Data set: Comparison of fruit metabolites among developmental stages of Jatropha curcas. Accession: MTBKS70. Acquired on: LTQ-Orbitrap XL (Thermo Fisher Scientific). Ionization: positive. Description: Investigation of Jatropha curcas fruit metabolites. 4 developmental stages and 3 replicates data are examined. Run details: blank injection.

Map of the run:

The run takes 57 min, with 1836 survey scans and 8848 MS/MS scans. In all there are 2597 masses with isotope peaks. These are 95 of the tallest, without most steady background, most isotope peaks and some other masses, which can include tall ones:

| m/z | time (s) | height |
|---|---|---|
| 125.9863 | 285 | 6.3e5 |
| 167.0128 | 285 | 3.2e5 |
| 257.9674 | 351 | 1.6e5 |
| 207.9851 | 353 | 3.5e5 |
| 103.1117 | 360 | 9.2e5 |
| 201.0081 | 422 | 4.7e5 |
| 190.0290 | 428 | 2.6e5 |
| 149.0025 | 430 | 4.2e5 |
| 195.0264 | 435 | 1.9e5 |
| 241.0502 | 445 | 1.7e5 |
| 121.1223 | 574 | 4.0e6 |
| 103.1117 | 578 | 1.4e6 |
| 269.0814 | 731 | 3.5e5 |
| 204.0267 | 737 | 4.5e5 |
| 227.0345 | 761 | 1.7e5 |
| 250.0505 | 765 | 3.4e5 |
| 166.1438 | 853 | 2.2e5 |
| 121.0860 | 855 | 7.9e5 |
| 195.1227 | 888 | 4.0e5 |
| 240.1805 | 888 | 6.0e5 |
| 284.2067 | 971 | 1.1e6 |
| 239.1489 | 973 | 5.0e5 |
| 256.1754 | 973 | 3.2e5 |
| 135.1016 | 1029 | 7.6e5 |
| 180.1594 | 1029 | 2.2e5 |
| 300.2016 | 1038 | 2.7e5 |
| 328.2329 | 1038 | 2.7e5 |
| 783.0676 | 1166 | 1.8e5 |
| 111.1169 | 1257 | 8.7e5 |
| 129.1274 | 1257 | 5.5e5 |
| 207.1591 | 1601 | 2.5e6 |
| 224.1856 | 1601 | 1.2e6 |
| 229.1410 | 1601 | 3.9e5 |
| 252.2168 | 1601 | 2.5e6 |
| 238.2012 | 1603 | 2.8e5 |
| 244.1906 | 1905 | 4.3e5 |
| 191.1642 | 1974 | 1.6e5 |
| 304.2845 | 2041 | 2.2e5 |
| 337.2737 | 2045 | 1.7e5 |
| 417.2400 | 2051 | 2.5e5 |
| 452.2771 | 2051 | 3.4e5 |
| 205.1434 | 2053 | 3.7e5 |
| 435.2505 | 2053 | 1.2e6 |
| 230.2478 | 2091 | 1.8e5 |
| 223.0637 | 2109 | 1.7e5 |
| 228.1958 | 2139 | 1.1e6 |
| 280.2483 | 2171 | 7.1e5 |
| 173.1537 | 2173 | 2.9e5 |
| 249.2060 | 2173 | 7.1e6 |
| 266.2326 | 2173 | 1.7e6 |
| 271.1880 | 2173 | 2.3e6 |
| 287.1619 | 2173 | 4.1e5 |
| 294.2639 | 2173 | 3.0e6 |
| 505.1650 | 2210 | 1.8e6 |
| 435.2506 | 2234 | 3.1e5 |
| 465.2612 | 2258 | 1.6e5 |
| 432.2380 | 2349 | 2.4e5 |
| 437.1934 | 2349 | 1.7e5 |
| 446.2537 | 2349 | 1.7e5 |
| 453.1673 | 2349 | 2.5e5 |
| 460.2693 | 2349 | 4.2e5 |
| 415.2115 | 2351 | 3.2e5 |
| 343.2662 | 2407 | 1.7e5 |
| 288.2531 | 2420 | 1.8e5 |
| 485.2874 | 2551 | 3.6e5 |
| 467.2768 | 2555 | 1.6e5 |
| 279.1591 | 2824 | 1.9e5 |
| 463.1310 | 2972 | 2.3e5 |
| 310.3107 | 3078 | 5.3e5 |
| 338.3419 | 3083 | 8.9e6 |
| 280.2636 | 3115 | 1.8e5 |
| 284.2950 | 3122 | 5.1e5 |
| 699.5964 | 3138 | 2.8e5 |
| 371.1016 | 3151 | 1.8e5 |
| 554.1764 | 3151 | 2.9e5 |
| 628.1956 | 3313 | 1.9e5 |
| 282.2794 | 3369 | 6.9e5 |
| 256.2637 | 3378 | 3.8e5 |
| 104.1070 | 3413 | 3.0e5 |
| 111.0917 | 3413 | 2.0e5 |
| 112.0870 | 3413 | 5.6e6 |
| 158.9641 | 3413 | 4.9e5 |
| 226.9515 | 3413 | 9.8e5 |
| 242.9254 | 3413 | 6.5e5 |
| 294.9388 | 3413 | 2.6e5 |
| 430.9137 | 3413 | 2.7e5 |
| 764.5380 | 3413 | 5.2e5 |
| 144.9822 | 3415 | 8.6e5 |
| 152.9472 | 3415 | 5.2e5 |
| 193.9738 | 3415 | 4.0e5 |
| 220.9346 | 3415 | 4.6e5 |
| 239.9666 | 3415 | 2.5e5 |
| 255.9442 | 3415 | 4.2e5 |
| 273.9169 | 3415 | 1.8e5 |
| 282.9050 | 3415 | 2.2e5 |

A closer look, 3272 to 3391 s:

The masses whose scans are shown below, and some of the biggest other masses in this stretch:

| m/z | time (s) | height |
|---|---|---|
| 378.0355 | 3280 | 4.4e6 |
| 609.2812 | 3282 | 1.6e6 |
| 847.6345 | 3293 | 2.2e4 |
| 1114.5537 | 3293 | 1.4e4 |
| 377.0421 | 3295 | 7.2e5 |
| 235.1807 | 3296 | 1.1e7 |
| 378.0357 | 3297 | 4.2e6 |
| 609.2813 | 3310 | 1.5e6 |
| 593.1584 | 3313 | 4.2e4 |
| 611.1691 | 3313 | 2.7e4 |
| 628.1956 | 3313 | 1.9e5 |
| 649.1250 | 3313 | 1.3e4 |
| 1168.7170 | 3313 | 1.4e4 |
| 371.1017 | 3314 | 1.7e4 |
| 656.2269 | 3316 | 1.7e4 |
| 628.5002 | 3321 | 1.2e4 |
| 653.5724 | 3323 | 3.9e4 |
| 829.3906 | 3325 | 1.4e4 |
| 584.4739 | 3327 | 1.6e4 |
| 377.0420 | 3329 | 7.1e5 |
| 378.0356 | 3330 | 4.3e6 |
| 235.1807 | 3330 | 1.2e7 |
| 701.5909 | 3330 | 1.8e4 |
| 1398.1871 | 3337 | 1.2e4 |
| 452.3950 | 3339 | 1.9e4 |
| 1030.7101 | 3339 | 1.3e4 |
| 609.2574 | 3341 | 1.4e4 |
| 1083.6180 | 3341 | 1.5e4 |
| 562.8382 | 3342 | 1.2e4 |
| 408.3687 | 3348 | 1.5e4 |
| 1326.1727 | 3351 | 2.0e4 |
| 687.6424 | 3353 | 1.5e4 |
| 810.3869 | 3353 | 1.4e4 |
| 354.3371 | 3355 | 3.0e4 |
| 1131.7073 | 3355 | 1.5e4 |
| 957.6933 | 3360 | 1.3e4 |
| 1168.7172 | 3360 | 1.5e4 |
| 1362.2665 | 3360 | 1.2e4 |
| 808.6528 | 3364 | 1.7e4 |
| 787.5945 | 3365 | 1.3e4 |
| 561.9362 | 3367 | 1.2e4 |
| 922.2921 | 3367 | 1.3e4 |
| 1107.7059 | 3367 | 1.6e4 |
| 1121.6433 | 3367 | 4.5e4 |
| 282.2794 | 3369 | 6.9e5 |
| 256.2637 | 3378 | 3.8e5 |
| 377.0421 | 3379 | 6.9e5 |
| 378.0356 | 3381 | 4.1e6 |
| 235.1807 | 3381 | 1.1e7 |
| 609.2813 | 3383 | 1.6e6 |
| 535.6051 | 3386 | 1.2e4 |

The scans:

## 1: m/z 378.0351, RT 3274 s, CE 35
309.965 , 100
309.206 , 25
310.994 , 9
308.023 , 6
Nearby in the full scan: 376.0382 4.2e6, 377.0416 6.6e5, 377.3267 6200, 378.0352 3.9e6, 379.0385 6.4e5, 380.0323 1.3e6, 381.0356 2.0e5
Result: Reads as inorganic or metal-containing ion. This scan alone may not settle the call. Estimated probability 0.78.

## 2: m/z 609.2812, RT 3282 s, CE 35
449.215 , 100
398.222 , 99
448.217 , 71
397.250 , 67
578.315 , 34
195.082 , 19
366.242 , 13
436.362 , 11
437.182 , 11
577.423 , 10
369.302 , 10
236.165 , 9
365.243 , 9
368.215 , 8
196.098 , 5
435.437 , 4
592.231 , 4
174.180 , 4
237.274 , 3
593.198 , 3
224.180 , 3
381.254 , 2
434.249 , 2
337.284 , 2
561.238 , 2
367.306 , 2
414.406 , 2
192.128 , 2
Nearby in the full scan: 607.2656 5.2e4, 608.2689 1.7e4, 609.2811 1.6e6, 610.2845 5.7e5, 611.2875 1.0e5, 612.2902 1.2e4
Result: Tentatively Reserpine, COC(=O)C1C2CC3c4[nH]c5cc(OC)ccc5c4CCN3CC2CC(OC(=O)c2cc(OC)c(OC)c(OC)c2)C1OC (C33H40N2O9, [M+H]+). This scan alone may not settle the call. Estimated probability 0.58.
Peak assignments: m/z 195.082 C14H11O+ | m/z 196.098 C10H14NO3+ | m/z 236.165 C14H22NO2+ | m/z 365.243 C20H33N2O4+ | m/z 366.242 C24H32NO2+ | m/z 437.182 C22H29O9+
Structure candidates for C33H40N2O9 [M+H]+, most likely first: Reserpine, COC(=O)C1C2CC3c4[nH]c5cc(OC)ccc5c4CCN3CC2CC(OC(=O)c2cc(OC)c(OC)c(OC)c2)C1OC 0.58 | Methoserpidine, COC(=O)C1C2CC3c4[nH]c5ccc(OC)cc5c4CCN3CC2CC(OC(=O)c2cc(OC)c(OC)c(OC)c2)C1OC 0.16 | not listed 0.26

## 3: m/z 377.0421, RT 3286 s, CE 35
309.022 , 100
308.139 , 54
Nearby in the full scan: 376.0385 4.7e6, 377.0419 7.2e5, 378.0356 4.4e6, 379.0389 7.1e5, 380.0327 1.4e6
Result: Reads as inorganic or metal-containing ion. This scan alone may not settle the call. Estimated probability 0.78.

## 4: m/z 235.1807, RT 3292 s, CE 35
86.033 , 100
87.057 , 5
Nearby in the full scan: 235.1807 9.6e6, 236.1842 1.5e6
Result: Ion formula probably C14H23N2O+. Much of the strong signal is not assigned to this ion.

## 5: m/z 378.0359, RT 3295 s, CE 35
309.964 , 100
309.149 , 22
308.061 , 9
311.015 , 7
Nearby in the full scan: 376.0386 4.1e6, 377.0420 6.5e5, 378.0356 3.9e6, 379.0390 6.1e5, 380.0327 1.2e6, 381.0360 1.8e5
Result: Reads as inorganic or metal-containing ion. This scan alone may not settle the call. Estimated probability 0.78.

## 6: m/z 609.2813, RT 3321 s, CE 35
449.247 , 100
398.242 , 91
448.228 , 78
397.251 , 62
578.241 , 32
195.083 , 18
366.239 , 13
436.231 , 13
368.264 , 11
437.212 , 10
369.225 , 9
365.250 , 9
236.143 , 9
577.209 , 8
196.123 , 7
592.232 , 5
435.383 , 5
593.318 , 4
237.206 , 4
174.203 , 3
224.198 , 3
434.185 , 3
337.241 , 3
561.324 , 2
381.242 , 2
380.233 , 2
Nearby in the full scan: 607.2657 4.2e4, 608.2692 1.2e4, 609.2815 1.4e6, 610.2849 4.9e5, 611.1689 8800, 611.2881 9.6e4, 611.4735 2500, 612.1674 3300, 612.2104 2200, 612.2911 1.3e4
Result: Tentatively Reserpine, COC(=O)C1C2CC3c4[nH]c5cc(OC)ccc5c4CCN3CC2CC(OC(=O)c2cc(OC)c(OC)c(OC)c2)C1OC (C33H40N2O9, [M+H]+). This scan alone may not settle the call. Estimated probability 0.52.
Peak assignments: m/z 236.143 C17H18N+ | m/z 437.212 C30H29O3+ | m/z 448.228 C31H30NO2+ | m/z 578.241 C32H36NO9+ loss of CH5N
Structure candidates for C33H40N2O9 [M+H]+, most likely first: Reserpine, COC(=O)C1C2CC3c4[nH]c5cc(OC)ccc5c4CCN3CC2CC(OC(=O)c2cc(OC)c(OC)c(OC)c2)C1OC 0.52 | Methoserpidine, COC(=O)C1C2CC3c4[nH]c5ccc(OC)cc5c4CCN3CC2CC(OC(=O)c2cc(OC)c(OC)c(OC)c2)C1OC 0.12 | not listed 0.36

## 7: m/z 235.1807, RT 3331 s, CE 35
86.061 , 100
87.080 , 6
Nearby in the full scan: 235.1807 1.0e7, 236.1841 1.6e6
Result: Ion formula probably C14H23N2O+. Estimated probability 0.57.
Peak assignments: m/z 86.061 C4H8NO+ | m/z 87.080 C5H11O+

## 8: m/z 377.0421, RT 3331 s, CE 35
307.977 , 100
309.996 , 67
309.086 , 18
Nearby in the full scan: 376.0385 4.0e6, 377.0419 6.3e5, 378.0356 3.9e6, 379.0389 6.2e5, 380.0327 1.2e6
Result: Reads as inorganic or metal-containing ion. This scan alone may not settle the call. Estimated probability 0.78.

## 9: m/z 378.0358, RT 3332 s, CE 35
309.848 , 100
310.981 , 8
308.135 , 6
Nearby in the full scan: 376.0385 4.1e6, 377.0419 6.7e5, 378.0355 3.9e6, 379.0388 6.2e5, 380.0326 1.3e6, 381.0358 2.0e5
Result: Reads as inorganic or metal-containing ion. This scan alone may not settle the call. Estimated probability 0.78.

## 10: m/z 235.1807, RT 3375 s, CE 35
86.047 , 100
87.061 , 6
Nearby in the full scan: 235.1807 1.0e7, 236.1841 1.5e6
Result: Ion formula probably C14H23N2O+. Estimated probability 0.67.

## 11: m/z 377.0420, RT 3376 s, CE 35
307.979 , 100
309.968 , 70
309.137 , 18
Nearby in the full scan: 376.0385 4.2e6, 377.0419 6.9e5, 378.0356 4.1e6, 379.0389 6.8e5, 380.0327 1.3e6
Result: Reads as inorganic or metal-containing ion. This scan alone may not settle the call. Estimated probability 0.78.

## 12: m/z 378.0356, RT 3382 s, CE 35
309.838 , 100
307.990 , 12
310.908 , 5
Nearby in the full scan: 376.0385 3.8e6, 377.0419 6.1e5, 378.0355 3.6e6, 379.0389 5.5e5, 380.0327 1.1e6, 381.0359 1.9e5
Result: Reads as inorganic or metal-containing ion. This scan alone may not settle the call. Estimated probability 0.78.

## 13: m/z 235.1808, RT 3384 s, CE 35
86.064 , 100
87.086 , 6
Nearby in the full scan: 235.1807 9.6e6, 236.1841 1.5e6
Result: Ion formula probably C14H23N2O+. Much of the strong signal is not assigned to this ion.

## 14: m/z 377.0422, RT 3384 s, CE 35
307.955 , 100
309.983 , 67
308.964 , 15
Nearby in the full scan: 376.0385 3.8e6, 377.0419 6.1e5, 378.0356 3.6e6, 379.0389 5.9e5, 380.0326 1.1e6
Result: Reads as inorganic or metal-containing ion. This scan alone may not settle the call. Estimated probability 0.78.

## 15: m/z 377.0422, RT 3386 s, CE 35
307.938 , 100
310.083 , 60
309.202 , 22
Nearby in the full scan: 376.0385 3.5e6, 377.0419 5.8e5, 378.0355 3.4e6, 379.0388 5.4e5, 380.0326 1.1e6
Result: Reads as inorganic or metal-containing ion. This scan alone may not settle the call. Estimated probability 0.78.

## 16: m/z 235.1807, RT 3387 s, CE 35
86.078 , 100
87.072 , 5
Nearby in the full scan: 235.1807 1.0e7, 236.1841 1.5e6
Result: Ion formula probably C14H23N2O+. Much of the strong signal is not assigned to this ion.

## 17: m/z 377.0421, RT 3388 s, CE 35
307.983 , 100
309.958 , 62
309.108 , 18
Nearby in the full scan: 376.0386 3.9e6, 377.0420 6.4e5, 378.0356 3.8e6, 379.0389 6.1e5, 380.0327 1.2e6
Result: Reads as inorganic or metal-containing ion. This scan alone may not settle the call. Estimated probability 0.78.

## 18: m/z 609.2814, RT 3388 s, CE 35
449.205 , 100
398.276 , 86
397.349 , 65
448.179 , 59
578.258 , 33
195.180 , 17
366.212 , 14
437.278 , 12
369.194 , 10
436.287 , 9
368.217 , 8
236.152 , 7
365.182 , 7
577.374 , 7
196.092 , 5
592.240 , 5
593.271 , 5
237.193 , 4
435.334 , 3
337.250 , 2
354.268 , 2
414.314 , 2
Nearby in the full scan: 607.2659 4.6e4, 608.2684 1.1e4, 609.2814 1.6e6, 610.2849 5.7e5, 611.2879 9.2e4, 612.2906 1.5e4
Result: Tentatively Reserpine, COC(=O)C1C2CC3c4[nH]c5cc(OC)ccc5c4CCN3CC2CC(OC(=O)c2cc(OC)c(OC)c(OC)c2)C1OC (C33H40N2O9, [M+H]+). This scan alone may not settle the call. Estimated probability 0.52.
Peak assignments: m/z 366.212 C16H32NO8+ | m/z 437.278 C27H37N2O3+ | m/z 448.179 C26H26NO6+ | m/z 449.205 C26H29N2O5+
Structure candidates for C33H40N2O9 [M+H]+, most likely first: Reserpine, COC(=O)C1C2CC3c4[nH]c5cc(OC)ccc5c4CCN3CC2CC(OC(=O)c2cc(OC)c(OC)c(OC)c2)C1OC 0.52 | Methoserpidine, COC(=O)C1C2CC3c4[nH]c5ccc(OC)cc5c4CCN3CC2CC(OC(=O)c2cc(OC)c(OC)c(OC)c2)C1OC 0.06 | not listed 0.42

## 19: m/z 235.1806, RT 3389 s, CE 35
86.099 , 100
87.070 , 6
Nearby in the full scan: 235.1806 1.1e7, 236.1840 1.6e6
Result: Ion formula probably C14H23N2O+. Much of the strong signal is not assigned to this ion.

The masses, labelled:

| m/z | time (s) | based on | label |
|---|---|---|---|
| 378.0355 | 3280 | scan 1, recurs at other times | probably an inorganic or metal-containing ion (perhaps background, or a peak's tail) |
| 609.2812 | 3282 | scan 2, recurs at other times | tentatively Reserpine, C33H40N2O9 [M+H]+, often an added standard (perhaps background, or a peak's tail) |
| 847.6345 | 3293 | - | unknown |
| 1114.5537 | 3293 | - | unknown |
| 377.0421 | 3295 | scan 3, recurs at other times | probably an inorganic or metal-containing ion (perhaps background, or a peak's tail) |
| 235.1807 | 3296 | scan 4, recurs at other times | tentatively C14H23N2O+ (the spectrum may be mixed) (perhaps background, or a peak's tail) |
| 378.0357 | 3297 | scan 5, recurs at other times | probably an inorganic or metal-containing ion (perhaps background, or a peak's tail) |
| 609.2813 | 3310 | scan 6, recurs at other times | tentatively Reserpine, C33H40N2O9 [M+H]+, often an added standard (perhaps background, or a peak's tail) |
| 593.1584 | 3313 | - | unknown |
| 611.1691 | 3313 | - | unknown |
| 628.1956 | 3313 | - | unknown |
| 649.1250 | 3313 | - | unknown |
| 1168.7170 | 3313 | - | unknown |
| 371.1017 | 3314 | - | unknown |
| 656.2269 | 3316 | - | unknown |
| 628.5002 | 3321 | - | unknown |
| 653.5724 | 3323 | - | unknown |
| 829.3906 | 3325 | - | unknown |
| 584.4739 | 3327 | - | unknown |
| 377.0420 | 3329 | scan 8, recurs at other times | probably an inorganic or metal-containing ion (perhaps background, or a peak's tail) |
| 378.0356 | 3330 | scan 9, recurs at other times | probably an inorganic or metal-containing ion (perhaps background, or a peak's tail) |
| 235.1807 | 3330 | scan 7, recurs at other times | tentatively C14H23N2O+ (perhaps background, or a peak's tail) |
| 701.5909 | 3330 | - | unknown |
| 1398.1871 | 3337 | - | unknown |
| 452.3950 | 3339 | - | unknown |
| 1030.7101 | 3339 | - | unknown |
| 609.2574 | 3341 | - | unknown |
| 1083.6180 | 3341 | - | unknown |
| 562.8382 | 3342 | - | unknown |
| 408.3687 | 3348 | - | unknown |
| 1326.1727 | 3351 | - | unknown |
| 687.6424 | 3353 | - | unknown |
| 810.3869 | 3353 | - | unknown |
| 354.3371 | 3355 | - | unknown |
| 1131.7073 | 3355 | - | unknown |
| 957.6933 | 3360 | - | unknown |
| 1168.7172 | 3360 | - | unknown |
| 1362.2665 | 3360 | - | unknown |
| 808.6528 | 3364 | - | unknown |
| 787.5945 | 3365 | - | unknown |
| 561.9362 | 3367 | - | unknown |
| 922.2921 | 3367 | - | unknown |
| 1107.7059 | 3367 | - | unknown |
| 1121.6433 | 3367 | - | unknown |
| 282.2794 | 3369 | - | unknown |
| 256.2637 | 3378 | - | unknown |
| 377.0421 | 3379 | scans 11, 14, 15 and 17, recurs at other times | probably an inorganic or metal-containing ion (perhaps background, or a peak's tail) |
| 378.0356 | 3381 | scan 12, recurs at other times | probably an inorganic or metal-containing ion (perhaps background, or a peak's tail) |
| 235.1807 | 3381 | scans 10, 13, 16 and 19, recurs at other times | tentatively C14H23N2O+ (perhaps background, or a peak's tail) |
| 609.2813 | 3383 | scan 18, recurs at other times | tentatively Reserpine, C33H40N2O9 [M+H]+, often an added standard (perhaps background, or a peak's tail) |
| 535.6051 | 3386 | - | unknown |